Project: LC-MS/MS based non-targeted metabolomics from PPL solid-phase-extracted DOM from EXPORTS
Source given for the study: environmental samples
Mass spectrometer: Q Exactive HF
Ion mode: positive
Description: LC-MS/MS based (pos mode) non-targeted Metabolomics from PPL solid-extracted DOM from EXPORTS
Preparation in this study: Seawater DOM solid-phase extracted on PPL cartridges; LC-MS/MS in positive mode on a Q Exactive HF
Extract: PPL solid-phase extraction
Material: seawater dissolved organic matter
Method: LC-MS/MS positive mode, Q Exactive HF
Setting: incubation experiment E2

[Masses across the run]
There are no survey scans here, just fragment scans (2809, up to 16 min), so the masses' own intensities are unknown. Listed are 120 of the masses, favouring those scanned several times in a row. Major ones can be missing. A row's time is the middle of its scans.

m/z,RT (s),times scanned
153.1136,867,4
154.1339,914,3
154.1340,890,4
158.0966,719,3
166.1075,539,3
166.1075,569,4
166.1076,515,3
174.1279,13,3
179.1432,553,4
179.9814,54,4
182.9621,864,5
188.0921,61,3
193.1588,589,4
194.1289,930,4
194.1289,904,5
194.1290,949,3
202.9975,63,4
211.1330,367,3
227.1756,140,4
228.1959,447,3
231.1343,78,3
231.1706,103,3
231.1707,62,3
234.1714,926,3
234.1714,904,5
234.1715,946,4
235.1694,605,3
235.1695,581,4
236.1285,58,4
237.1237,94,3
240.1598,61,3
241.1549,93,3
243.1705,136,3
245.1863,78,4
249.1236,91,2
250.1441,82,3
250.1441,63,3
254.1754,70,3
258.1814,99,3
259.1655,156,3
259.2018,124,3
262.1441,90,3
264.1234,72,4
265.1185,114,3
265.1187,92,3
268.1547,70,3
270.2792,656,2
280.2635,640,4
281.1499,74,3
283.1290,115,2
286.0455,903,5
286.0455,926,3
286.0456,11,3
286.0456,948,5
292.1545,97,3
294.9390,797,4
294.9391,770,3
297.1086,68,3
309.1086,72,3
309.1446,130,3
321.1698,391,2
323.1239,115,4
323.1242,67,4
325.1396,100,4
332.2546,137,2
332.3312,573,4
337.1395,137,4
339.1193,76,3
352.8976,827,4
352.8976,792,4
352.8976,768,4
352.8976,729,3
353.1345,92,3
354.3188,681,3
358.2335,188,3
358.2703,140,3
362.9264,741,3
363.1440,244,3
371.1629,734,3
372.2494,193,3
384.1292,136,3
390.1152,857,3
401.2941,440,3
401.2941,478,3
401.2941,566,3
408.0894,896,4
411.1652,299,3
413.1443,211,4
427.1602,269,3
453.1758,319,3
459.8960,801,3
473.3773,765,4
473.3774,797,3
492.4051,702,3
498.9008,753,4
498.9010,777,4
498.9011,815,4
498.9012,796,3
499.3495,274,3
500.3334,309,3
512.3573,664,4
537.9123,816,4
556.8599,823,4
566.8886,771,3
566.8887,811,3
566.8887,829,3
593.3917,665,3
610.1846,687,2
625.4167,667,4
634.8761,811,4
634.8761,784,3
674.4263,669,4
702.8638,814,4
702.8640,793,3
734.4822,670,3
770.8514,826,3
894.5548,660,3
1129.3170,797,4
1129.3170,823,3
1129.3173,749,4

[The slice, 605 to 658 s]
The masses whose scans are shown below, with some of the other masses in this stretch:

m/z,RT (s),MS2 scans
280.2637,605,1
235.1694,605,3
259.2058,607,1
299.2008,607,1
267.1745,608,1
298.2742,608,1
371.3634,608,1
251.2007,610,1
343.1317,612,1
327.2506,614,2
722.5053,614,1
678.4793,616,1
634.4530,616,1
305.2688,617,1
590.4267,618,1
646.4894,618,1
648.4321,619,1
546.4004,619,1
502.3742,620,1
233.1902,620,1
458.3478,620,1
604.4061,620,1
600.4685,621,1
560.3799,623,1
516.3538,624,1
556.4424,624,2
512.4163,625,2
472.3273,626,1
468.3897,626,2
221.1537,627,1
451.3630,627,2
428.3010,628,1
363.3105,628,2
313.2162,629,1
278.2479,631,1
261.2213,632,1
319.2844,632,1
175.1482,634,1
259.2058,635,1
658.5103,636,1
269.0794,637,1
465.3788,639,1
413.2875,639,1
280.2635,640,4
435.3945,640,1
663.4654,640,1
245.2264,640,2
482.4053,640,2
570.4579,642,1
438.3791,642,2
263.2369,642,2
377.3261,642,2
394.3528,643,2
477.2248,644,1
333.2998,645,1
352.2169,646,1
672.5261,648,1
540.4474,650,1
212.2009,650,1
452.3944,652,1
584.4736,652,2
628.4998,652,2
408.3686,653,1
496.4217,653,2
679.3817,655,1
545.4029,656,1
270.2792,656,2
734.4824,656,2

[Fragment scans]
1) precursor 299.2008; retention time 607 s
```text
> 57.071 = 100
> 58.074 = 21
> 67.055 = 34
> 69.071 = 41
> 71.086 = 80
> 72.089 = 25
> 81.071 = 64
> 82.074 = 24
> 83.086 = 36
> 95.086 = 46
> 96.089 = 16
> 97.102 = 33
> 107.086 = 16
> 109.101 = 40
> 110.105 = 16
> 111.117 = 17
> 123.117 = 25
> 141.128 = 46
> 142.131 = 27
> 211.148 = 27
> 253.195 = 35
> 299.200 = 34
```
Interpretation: Composition C20H27O2+; not identified further. Confidence 0.99.
Peak assignments:
299.200 = C20H27O2+ (precursor)
253.195 = C19H25+
211.148 = C16H19+
141.128 = C9H17O+
123.117 = C9H15+
111.117 = C8H15+
109.101 = C8H13+
107.086 = C8H11+
97.102 = C7H13+
95.086 = C7H11+
83.086 = C6H11+
81.071 = C6H9+
71.086 = C5H11+
69.071 = C5H9+
67.055 = C5H7+
57.071 = C4H9+

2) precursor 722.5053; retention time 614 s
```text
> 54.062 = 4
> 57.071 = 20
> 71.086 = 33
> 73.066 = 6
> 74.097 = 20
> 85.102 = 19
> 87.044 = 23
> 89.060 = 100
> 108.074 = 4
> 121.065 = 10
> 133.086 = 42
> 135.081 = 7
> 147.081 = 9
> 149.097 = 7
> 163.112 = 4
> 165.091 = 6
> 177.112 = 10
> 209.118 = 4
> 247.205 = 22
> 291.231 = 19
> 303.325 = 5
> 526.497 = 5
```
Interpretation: [M+NH4]+ of C37H68O12; a weak lead is CCCCCCCCCc1ccc(OCCOCCOCCOCCOCCOCCOCCOCCOCCOCCOCCO)cc1 or something close to it. Confidence 0.53. Class: Phenol ethers.
Peak assignments:
209.118 = C12H17O3+
177.112 = C8H17O4+
165.091 = C10H13O2+
163.112 = C11H15O+
149.097 = C10H13O+
147.081 = C10H11O+
135.081 = C9H11O+
133.086 = C6H13O3+
121.065 = C8H9O+
89.060 = C4H9O2+
87.044 = C4H7O2+
85.102 = C6H13+
73.066 = C4H9O+
71.086 = C5H11+
57.071 = C4H9+
Chance of each structure for C37H68O12 [M+NH4]+:
0.37 CCCCCCCCCc1ccc(OCCOCCOCCOCCOCCOCCOCCOCCOCCOCCOCCO)cc1
0.11 CCCCCCC(C)(C)c1ccc(OCCOCCOCCOCCOCCOCCOCCOCCOCCOCCOCCO)cc1
0.06 CCC(C)CCC(CC)c1ccc(OCCOCCOCCOCCOCCOCCOCCOCCOCCOCCOCCO)cc1
0.46 other

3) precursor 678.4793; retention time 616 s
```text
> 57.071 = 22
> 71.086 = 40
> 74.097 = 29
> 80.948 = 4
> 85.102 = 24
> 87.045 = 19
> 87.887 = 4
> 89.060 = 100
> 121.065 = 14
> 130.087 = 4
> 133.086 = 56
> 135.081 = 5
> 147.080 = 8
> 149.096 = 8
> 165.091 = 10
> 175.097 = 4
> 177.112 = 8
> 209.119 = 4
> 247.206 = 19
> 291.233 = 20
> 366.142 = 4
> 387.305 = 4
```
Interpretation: Composition C35H68NO11+; not identified further. Confidence 0.99. Class: Phenol ethers.
Peak assignments:
291.233 = C19H31O2+
247.206 = C17H27O+
177.112 = C8H17O4+
165.091 = C10H13O2+
149.096 = C10H13O+
147.080 = C10H11O+
135.081 = C9H11O+
133.086 = C6H13O3+
121.065 = C8H9O+
89.060 = C4H9O2+
87.045 = C4H7O2+
85.102 = C6H13+
71.086 = C5H11+
57.071 = C4H9+

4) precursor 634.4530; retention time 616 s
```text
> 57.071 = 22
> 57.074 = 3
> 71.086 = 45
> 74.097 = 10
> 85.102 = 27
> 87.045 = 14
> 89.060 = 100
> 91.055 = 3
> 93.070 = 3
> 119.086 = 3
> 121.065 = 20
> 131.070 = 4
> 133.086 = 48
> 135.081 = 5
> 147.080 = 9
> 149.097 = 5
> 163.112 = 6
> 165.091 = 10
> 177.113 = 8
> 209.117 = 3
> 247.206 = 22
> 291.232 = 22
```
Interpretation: Composition C33H64NO10+; not identified further. Confidence 1.00.
Peak assignments:
291.232 = C19H31O2+
247.206 = C17H27O+
177.113 = C8H17O4+
165.091 = C10H13O2+
163.112 = C11H15O+
149.097 = C10H13O+
135.081 = C9H11O+
133.086 = C6H13O3+
131.070 = C6H11O3+
121.065 = C8H9O+
89.060 = C4H9O2+
87.045 = C4H7O2+
85.102 = C6H13+
71.086 = C5H11+
57.071 = C4H9+

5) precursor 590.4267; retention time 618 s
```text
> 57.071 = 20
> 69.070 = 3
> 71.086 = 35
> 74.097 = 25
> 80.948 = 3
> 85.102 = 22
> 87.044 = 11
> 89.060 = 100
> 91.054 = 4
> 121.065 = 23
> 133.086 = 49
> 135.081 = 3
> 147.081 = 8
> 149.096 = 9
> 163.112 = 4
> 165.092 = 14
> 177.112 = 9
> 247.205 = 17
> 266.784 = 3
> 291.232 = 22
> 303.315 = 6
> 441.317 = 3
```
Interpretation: Composition C31H60NO9+; not identified further. Confidence 1.00.
Peak assignments:
165.092 = C10H13O2+
149.096 = C10H13O+
147.081 = C10H11O+
121.065 = C8H9O+
91.054 = C7H7+
87.044 = C4H7O2+
85.102 = C6H13+
71.086 = C5H11+
57.071 = C4H9+

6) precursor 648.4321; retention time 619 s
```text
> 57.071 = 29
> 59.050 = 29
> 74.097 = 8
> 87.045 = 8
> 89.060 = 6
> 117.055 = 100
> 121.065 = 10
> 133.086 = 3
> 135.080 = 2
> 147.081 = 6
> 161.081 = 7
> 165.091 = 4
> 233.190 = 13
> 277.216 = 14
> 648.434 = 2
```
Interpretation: C33H62NO11+; most likely C33H58O11 as [M+NH4]+. No structure assigned. Confidence 0.99.
Peak assignments:
648.434 = C33H62NO11+ (precursor)
277.216 = C18H29O2+
233.190 = C16H25O+
165.091 = C10H13O2+
161.081 = C7H13O4+
147.081 = C10H11O+
121.065 = C8H9O+
117.055 = C5H9O3+
89.060 = C4H9O2+
87.045 = C4H7O2+
59.050 = C3H7O+
57.071 = C4H9+
Chance of each structure for C33H58O11 [M+NH4]+:
0.19 COC(=O)COCCOCCOCCOCCOCCOCCOCCOCCOc1ccc(C(C)(C)CC(C)(C)C)cc1 (in silico)
0.04 CCCCCCCCc1ccc(OCCOCCOCCOCCOCCOCCOCCOCCOCC(=O)OC)cc1
0.77 other

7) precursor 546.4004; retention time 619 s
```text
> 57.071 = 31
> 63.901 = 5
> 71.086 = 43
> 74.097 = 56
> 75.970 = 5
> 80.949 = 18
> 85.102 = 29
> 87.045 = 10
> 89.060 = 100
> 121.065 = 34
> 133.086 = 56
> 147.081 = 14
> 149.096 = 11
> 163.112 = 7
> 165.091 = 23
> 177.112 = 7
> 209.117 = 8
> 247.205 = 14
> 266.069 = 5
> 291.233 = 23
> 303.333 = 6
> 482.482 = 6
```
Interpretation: Composition C29H56NO8+; not identified further. Confidence 1.00.
Peak assignments:
291.233 = C19H31O2+
247.205 = C17H27O+
209.117 = C12H17O3+
165.091 = C10H13O2+
163.112 = C11H15O+
149.096 = C10H13O+
147.081 = C10H11O+
121.065 = C8H9O+
87.045 = C4H7O2+
85.102 = C6H13+
71.086 = C5H11+
57.071 = C4H9+

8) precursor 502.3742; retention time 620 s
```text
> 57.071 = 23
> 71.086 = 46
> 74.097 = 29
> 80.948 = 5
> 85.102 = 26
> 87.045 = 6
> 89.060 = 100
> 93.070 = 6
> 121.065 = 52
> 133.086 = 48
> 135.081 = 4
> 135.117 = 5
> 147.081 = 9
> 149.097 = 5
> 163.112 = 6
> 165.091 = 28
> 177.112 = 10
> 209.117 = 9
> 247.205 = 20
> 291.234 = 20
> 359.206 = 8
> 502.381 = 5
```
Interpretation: Composition C27H52NO7+; not identified further. Confidence 1.00. Class: Benzene and substituted derivatives.
Peak assignments:
502.381 = C27H52NO7+ (precursor)
209.117 = C12H17O3+
165.091 = C10H13O2+
163.112 = C11H15O+
149.097 = C10H13O+
147.081 = C10H11O+
135.117 = C10H15+
121.065 = C8H9O+
93.070 = C7H9+
87.045 = C4H7O2+
85.102 = C6H13+
71.086 = C5H11+
57.071 = C4H9+

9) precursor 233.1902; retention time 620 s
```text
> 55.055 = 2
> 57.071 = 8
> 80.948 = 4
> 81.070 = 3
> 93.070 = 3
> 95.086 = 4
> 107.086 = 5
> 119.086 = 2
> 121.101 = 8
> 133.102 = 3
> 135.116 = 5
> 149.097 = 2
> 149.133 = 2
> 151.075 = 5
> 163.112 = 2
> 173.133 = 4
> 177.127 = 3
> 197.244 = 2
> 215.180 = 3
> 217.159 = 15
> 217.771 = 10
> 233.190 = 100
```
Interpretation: Composition C16H25O+; not identified further. Confidence 1.00.
Peak assignments:
233.190 = C16H25O+ (precursor)
217.159 = C15H21O+
215.180 = C16H23+
177.127 = C12H17O+
173.133 = C13H17+
163.112 = C11H15O+
149.133 = C11H17+
149.097 = C10H13O+
135.116 = C10H15+
133.102 = C10H13+
121.101 = C9H13+
119.086 = C9H11+
107.086 = C8H11+
95.086 = C7H11+
93.070 = C7H9+
81.070 = C6H9+
57.071 = C4H9+
55.055 = C4H7+
Chance of each structure for C16H26O2 [M+H-H2O]+:
0.12 Sclareolide, CC1(C)CCCC2(C)C1CCC1(C)OC(=O)CC12
0.88 other

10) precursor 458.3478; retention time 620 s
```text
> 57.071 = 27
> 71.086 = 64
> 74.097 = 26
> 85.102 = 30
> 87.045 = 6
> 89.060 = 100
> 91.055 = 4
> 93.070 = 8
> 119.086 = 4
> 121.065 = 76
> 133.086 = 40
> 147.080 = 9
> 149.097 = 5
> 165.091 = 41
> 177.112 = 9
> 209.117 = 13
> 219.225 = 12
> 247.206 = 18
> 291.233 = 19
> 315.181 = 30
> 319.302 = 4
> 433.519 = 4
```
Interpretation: Composition C25H48NO6+; not identified further. Confidence 1.00. Class: Benzene and substituted derivatives.
Peak assignments:
315.181 = C16H27O6+
247.206 = C17H27O+
209.117 = C12H17O3+
165.091 = C10H13O2+
149.097 = C10H13O+
147.080 = C10H11O+
121.065 = C8H9O+
93.070 = C7H9+
87.045 = C4H7O2+
85.102 = C6H13+
71.086 = C5H11+
57.071 = C4H9+

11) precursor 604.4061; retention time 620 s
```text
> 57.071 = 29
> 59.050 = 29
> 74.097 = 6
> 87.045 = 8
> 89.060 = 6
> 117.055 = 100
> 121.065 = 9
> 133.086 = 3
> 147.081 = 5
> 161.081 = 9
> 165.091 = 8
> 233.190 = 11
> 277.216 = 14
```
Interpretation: C31H58NO10+; most likely C31H54O10 as [M+NH4]+. No structure assigned. Confidence 0.99. Class: Benzene and substituted derivatives.
Peak assignments:
277.216 = C18H29O2+
233.190 = C16H25O+
165.091 = C10H13O2+
161.081 = C7H13O4+
147.081 = C10H11O+
121.065 = C8H9O+
117.055 = C5H9O3+
89.060 = C4H9O2+
87.045 = C4H7O2+
59.050 = C3H7O+
57.071 = C4H9+
Chance of each structure for C31H54O10 [M+NH4]+:
0.17 COC(=O)COCCOCCOCCOCCOCCOCCOCCOc1ccc(C(C)(C)CC(C)(C)C)cc1 (in silico)
0.10 CCCCCCCCc1ccc(OCCOCCOCCOCCOCCOCCOCCOCC(=O)OC)cc1
0.73 other

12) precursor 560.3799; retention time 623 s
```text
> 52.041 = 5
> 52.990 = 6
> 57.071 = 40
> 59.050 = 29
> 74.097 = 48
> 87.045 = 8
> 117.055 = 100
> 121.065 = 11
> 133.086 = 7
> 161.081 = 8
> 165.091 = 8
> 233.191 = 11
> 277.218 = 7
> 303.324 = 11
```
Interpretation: Composition C29H54NO9+; not identified further. Confidence 1.00.
Peak assignments:
233.191 = C16H25O+
165.091 = C10H13O2+
161.081 = C7H13O4+
133.086 = C6H13O3+
121.065 = C8H9O+
117.055 = C5H9O3+
87.045 = C4H7O2+
59.050 = C3H7O+
57.071 = C4H9+

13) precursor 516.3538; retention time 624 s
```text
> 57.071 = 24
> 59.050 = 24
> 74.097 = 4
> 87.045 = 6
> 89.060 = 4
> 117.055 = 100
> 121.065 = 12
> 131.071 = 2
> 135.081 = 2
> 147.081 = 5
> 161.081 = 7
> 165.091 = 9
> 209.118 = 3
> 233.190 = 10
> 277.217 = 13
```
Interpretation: C27H50NO8+; most likely C27H46O8 as [M+NH4]+. No structure assigned. Confidence 0.97. Class: Benzene and substituted derivatives.
Peak assignments:
277.217 = C18H29O2+
233.190 = C16H25O+
165.091 = C10H13O2+
161.081 = C7H13O4+
147.081 = C10H11O+
121.065 = C8H9O+
117.055 = C5H9O3+
87.045 = C4H7O2+
59.050 = C3H7O+
57.071 = C4H9+
Chance of each structure for C27H46O8 [M+NH4]+:
0.23 COC(=O)COCCOCCOCCOCCOCCOc1ccc(C(C)(C)CC(C)(C)C)cc1 (in silico)
0.77 other

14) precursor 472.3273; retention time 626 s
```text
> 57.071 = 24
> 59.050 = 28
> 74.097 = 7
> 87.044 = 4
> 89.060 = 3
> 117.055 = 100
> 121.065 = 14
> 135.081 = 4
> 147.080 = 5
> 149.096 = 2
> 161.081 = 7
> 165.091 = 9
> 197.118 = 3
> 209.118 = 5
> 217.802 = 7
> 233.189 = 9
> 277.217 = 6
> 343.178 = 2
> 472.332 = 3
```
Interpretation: C25H46NO7+; most likely C25H42O7 as [M+NH4]+. No structure assigned. Confidence 0.95. Class: Benzene and substituted derivatives.
Peak assignments:
472.332 = C25H46NO7+ (precursor)
277.217 = C18H29O2+
209.118 = C12H17O3+
165.091 = C10H13O2+
161.081 = C7H13O4+
147.080 = C10H11O+
135.081 = C9H11O+
121.065 = C8H9O+
117.055 = C5H9O3+
59.050 = C3H7O+
57.071 = C4H9+
Chance of each structure for C25H42O7 [M+NH4]+:
0.21 COC(=O)COCCOCCOCCOCCOc1ccc(C(C)(C)CC(C)(C)C)cc1 (in silico)
0.04 CCCCCCCCc1ccc(OCCOCCOCCOCCOCC(=O)OC)cc1
0.75 other

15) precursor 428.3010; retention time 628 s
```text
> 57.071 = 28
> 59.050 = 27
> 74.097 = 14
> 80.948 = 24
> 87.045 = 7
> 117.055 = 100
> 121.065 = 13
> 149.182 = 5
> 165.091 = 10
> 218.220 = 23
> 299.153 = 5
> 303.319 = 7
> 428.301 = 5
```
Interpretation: C23H42NO6+; most likely C23H38O6 as [M+NH4]+. No structure assigned. Confidence 0.96. Class: Benzene and substituted derivatives.
Peak assignments:
428.301 = C23H42NO6+ (precursor)
165.091 = C10H13O2+
121.065 = C8H9O+
117.055 = C5H9O3+
87.045 = C4H7O2+
59.050 = C3H7O+
57.071 = C4H9+
Chance of each structure for C23H38O6 [M+NH4]+:
0.17 COC(=O)COCCOCCOCCOc1ccc(C(C)(C)CC(C)(C)C)cc1 (in silico)
0.83 other

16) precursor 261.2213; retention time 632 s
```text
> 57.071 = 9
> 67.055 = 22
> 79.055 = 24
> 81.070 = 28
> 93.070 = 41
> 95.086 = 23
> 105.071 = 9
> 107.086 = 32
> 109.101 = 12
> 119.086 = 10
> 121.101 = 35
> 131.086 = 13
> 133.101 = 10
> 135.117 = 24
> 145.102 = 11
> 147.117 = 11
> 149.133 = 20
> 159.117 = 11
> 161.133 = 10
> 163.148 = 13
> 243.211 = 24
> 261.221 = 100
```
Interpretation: Composition C18H29O+; not identified further. Confidence 1.00.
Peak assignments:
261.221 = C18H29O+ (precursor)
243.211 = C18H27+
163.148 = C12H19+
161.133 = C12H17+
159.117 = C12H15+
149.133 = C11H17+
147.117 = C11H15+
145.102 = C11H13+
135.117 = C10H15+
133.101 = C10H13+
131.086 = C10H11+
121.101 = C9H13+
119.086 = C9H11+
109.101 = C8H13+
107.086 = C8H11+
105.071 = C8H9+
95.086 = C7H11+
93.070 = C7H9+
81.070 = C6H9+
79.055 = C6H7+
67.055 = C5H7+
57.071 = C4H9+

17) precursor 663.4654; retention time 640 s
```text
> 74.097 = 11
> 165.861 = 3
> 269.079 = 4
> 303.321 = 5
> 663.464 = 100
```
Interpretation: Composition C33H68NaO11+; not identified further. Another ion of the same compound would help confirm this.

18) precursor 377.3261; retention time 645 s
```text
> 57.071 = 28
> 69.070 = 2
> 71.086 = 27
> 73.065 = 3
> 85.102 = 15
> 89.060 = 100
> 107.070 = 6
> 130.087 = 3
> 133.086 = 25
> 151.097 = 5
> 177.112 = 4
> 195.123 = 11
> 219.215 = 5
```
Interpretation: [M+H]+ of C21H44O5; a weak lead is 2-[2-[2-(2-tridecoxyethoxy)ethoxy]ethoxy]ethanol, CCCCCCCCCCCCCOCCOCCOCCOCCO or something close to it. Confidence 0.58. Class: Organooxygen compounds.
Peak assignments:
195.123 = C8H19O5+
151.097 = C6H15O4+
107.070 = C4H11O3+
85.102 = C6H13+
71.086 = C5H11+
57.071 = C4H9+

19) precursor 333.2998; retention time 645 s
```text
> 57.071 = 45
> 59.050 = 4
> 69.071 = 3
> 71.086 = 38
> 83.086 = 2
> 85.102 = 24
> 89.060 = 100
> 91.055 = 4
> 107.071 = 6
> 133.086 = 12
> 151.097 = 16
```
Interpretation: [M+H]+ of C19H40O4; a weak lead is 2-[2-(2-tridecoxyethoxy)ethoxy]ethanol, CCCCCCCCCCCCCOCCOCCOCCO or something close to it. Confidence 0.64.
Peak assignments:
151.097 = C6H15O4+
107.071 = C4H11O3+
91.055 = C7H7+
85.102 = C6H13+
71.086 = C5H11+
57.071 = C4H9+

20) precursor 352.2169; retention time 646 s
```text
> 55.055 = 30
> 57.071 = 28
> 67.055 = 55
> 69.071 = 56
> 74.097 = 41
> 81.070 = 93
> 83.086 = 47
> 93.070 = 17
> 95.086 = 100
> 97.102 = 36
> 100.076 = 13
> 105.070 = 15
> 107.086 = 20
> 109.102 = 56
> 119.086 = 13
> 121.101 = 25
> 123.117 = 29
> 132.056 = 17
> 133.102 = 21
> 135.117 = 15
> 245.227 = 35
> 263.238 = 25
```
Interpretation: Fragments with one fitting formula: 135.117 C10H15+, 133.102 C10H13+, 132.056 C7H6N3+, 123.117 C9H15+, 121.101 C9H13+, 119.086 C9H11+, 109.102 C8H13+, 107.086 C8H11+, 105.070 C8H9+, 100.076 C5H10NO+, 97.102 C7H13+, 95.086 C7H11+, 93.070 C7H9+, 83.086 C6H11+, 81.070 C6H9+, 74.097 C4H12N+, 69.071 C5H9+, 57.071 C4H9+.

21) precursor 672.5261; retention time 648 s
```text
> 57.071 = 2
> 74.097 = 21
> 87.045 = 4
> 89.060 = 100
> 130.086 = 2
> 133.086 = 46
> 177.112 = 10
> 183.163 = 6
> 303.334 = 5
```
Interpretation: Tentative composition C34H74NO11+. Confidence 0.87. Class: Organooxygen compounds.
Peak assignments:
177.112 = C8H17O4+
133.086 = C6H13O3+
89.060 = C4H9O2+
87.045 = C4H7O2+

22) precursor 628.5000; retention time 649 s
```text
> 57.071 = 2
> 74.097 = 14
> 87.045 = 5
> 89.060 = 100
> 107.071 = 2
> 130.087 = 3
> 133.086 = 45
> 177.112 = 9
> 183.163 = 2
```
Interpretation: [M+NH4]+ of C32H66O10; a weak lead is CCCCCCCCCCCCCCOCCOCCOCCOCCOCCOCCOCCOCCOCCO or something close to it. Confidence 0.65. Class: Organooxygen compounds.
Peak assignments:
177.112 = C8H17O4+
133.086 = C6H13O3+
89.060 = C4H9O2+
87.045 = C4H7O2+

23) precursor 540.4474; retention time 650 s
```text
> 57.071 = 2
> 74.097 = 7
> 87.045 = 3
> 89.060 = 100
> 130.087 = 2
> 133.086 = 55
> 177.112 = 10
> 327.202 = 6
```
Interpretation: [M+NH4]+ of C28H58O8; a weak lead is CCCCCCCCCCCCCCOCCOCCOCCOCCOCCOCCOCCO or something close to it. Confidence 0.60. Class: Organooxygen compounds.
Peak assignments:
327.202 = C14H31O8+

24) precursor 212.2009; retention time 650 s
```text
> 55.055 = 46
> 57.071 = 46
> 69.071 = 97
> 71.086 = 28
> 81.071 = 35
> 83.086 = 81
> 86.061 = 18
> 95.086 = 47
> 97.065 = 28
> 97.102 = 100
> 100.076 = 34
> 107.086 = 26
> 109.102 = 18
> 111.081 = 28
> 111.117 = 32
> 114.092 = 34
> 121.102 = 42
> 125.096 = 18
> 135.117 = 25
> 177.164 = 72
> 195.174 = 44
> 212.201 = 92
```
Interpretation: Composition C13H26NO+; not identified further. Confidence 1.00.
Peak assignments:
212.201 = C13H26NO+ (precursor)
195.174 = C13H23O+
177.164 = C13H21+
135.117 = C10H15+
125.096 = C8H13O+
114.092 = C6H12NO+
111.117 = C8H15+
111.081 = C7H11O+
109.102 = C8H13+
107.086 = C8H11+
100.076 = C5H10NO+
97.102 = C7H13+
97.065 = C6H9O+
95.086 = C7H11+
86.061 = C4H8NO+
83.086 = C6H11+
81.071 = C6H9+
71.086 = C5H11+
69.071 = C5H9+
57.071 = C4H9+
55.055 = C4H7+

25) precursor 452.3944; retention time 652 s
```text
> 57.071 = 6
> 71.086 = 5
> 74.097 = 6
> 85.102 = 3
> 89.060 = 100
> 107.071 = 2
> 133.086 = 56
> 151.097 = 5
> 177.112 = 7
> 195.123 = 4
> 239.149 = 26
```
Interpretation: [M+NH4]+ of C24H50O6; probably CCCCCCCCCCCCCCOCCOCCOCCOCCOCCO or a near isomer. Confidence 0.74. Class: Organooxygen compounds.
Peak assignments:
239.149 = C10H23O6+
195.123 = C8H19O5+
151.097 = C6H15O4+
71.086 = C5H11+
57.071 = C4H9+

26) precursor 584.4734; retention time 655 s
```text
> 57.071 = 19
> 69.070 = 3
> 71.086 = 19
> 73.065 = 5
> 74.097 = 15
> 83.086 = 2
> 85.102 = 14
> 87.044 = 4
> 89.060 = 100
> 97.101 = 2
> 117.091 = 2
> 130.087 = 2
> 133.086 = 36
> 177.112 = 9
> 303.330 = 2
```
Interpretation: [M+NH4]+ of C30H62O9; a weak lead is CCCCCCCCCCCCCCOCCOCCOCCOCCOCCOCCOCCOCCO or something close to it. Confidence 0.60. Class: Organooxygen compounds.
Peak assignments:
177.112 = C8H17O4+
133.086 = C6H13O3+
89.060 = C4H9O2+
87.044 = C4H7O2+
85.102 = C6H13+
73.065 = C4H9O+
71.086 = C5H11+
57.071 = C4H9+

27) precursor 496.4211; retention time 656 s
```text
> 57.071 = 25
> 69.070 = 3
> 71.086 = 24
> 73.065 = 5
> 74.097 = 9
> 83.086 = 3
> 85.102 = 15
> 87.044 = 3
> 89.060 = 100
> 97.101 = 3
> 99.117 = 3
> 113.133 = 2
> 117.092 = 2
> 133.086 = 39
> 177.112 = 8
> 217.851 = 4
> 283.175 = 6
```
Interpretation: [M+NH4]+ of C26H54O7; a weak lead is 3,6,9,12,15,18-Hexaoxadotriacontan-1-ol, CCCCCCCCCCCCCCOCCOCCOCCOCCOCCOCCO or something close to it. Confidence 0.58. Class: Organooxygen compounds.
Peak assignments:
85.102 = C6H13+
73.065 = C4H9O+
71.086 = C5H11+
57.071 = C4H9+

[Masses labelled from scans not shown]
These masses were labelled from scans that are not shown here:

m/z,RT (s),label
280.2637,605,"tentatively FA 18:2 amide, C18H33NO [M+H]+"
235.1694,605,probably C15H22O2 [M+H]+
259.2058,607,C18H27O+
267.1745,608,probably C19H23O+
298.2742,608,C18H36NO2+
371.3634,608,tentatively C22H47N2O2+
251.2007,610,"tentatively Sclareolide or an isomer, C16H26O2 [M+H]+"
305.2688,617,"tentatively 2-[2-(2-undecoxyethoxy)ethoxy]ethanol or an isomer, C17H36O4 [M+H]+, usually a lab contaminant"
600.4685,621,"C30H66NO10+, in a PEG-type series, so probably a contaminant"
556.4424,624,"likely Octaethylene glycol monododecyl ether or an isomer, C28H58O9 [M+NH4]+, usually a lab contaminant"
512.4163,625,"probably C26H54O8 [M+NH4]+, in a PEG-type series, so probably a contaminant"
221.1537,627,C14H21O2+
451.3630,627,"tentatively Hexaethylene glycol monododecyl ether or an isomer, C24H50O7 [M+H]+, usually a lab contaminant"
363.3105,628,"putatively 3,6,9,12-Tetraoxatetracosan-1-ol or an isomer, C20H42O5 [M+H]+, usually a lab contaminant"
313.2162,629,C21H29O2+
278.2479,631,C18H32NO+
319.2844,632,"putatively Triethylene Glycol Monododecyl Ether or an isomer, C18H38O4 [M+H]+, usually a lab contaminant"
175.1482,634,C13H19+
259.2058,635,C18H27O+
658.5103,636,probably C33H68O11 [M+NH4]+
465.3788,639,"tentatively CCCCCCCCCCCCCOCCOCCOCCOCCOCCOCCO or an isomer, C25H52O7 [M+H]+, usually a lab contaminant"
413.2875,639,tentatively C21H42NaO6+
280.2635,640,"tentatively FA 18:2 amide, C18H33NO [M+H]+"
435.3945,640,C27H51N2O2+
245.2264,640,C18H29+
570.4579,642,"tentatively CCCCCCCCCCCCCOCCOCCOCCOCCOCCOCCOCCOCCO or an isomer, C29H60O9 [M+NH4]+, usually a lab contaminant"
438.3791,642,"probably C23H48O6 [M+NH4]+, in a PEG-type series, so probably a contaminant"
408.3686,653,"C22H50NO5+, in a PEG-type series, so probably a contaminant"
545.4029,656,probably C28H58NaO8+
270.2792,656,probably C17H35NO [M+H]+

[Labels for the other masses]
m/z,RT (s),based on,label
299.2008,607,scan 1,C20H27O2+
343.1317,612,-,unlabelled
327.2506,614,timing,"probably [M+Na]+ of the molecule that gives 305.2688 (tentatively 2-[2-(2-undecoxyethoxy)ethoxy]ethanol or an isomer), usually a lab contaminant"
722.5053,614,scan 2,"tentatively CCCCCCCCCc1ccc(OCCOCCOCCOCCOCCOCCOCCOCCOCCOCCOCCO)cc1 or an isomer, C37H68O12 [M+NH4]+, usually a lab contaminant"
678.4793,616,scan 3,"C35H68NO11+, in a PEG-type series, so probably a contaminant"
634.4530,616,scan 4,"C33H64NO10+, in a PEG-type series, so probably a contaminant"
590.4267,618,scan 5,"C31H60NO9+, in a PEG-type series, so probably a contaminant"
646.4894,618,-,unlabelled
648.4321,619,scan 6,"probably C33H58O11 [M+NH4]+, in a PEG-type series, so probably a contaminant"
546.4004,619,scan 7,"C29H56NO8+, in a PEG-type series, so probably a contaminant"
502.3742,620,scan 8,"C27H52NO7+, in a PEG-type series, so probably a contaminant"
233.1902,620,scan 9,C16H25O+
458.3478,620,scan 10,"C25H48NO6+, in a PEG-type series, so probably a contaminant"
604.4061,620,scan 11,"probably C31H54O10 [M+NH4]+, in a PEG-type series, so probably a contaminant"
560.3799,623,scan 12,"C29H54NO9+, in a PEG-type series, so probably a contaminant"
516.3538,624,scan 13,"probably C27H46O8 [M+NH4]+, in a PEG-type series, so probably a contaminant"
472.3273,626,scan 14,"probably C25H42O7 [M+NH4]+, in a PEG-type series, so probably a contaminant"
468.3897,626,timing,"probably [M+NH4]+ of the molecule that gives 451.3630 (tentatively Hexaethylene glycol monododecyl ether or an isomer), usually a lab contaminant"
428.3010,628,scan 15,"probably C23H38O6 [M+NH4]+, in a PEG-type series, so probably a contaminant"
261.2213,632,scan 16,C18H29O+
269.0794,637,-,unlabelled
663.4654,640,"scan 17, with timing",probably [M+Na]+ of the molecule that gives 658.5103 (C33H68O11)
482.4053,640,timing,"probably [M+NH4]+ of the molecule that gives 465.3788 (tentatively CCCCCCCCCCCCCOCCOCCOCCOCCOCCOCCO or an isomer), usually a lab contaminant"
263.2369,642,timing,probably [M+H-NH3]+ of the molecule that gives 280.2635 (tentatively FA 18:2 amide)
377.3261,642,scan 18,"tentatively 2-[2-[2-(2-tridecoxyethoxy)ethoxy]ethoxy]ethanol or an isomer, C21H44O5 [M+H]+, usually a lab contaminant"
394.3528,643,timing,"probably [M+NH4]+ of the molecule that gives 377.3261 (C21H44O5), usually a lab contaminant"
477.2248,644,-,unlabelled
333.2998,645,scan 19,"tentatively 2-[2-(2-tridecoxyethoxy)ethoxy]ethanol or an isomer, C19H40O4 [M+H]+, usually a lab contaminant"
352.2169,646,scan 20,unlabelled
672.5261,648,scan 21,"tentatively C34H74NO11+, in a PEG-type series, so probably a contaminant"
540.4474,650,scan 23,"tentatively CCCCCCCCCCCCCCOCCOCCOCCOCCOCCOCCOCCO or an isomer, C28H58O8 [M+NH4]+, usually a lab contaminant"
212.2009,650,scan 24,C13H26NO+
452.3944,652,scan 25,"likely CCCCCCCCCCCCCCOCCOCCOCCOCCOCCO or an isomer, C24H50O6 [M+NH4]+, usually a lab contaminant"
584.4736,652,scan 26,"tentatively CCCCCCCCCCCCCCOCCOCCOCCOCCOCCOCCOCCOCCO or an isomer, C30H62O9 [M+NH4]+, usually a lab contaminant"
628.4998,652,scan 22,"tentatively CCCCCCCCCCCCCCOCCOCCOCCOCCOCCOCCOCCOCCOCCO or an isomer, C32H66O10 [M+NH4]+, usually a lab contaminant"
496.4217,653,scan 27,"tentatively 3,6,9,12,15,18-Hexaoxadotriacontan-1-ol or an isomer, C26H54O7 [M+NH4]+, usually a lab contaminant"
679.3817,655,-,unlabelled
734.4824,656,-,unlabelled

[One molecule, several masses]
- At 617 s, 2 masses probably come from one molecule, tentatively 2-[2-(2-undecoxyethoxy)ethoxy]ethanol or an isomer (C17H36O4), usually a lab contaminant: 305.2688 [M+H]+ and 327.2506 [M+Na]+.
- At 627 s, 2 masses probably come from one molecule, tentatively Hexaethylene glycol monododecyl ether or an isomer (C24H50O7), usually a lab contaminant: 451.3630 [M+H]+ and 468.3897 [M+NH4]+.
- At 636 s, 2 masses probably come from one molecule, C33H68O11: 658.5103 [M+NH4]+ and 663.4654 [M+Na]+.
- At 639 s, 2 masses probably come from one molecule, tentatively CCCCCCCCCCCCCOCCOCCOCCOCCOCCOCCO or an isomer (C25H52O7), usually a lab contaminant: 465.3788 [M+H]+ and 482.4053 [M+NH4]+.
- At 640 s, 2 masses probably come from one molecule, tentatively FA 18:2 amide (C18H33NO): 280.2635 [M+H]+ and 263.2369 [M+H-NH3]+.
- At 642 s, 2 masses probably come from one molecule, tentatively 2-[2-[2-(2-tridecoxyethoxy)ethoxy]ethoxy]ethanol or an isomer (C21H44O5), usually a lab contaminant: 377.3261 [M+H]+ and 394.3528 [M+NH4]+.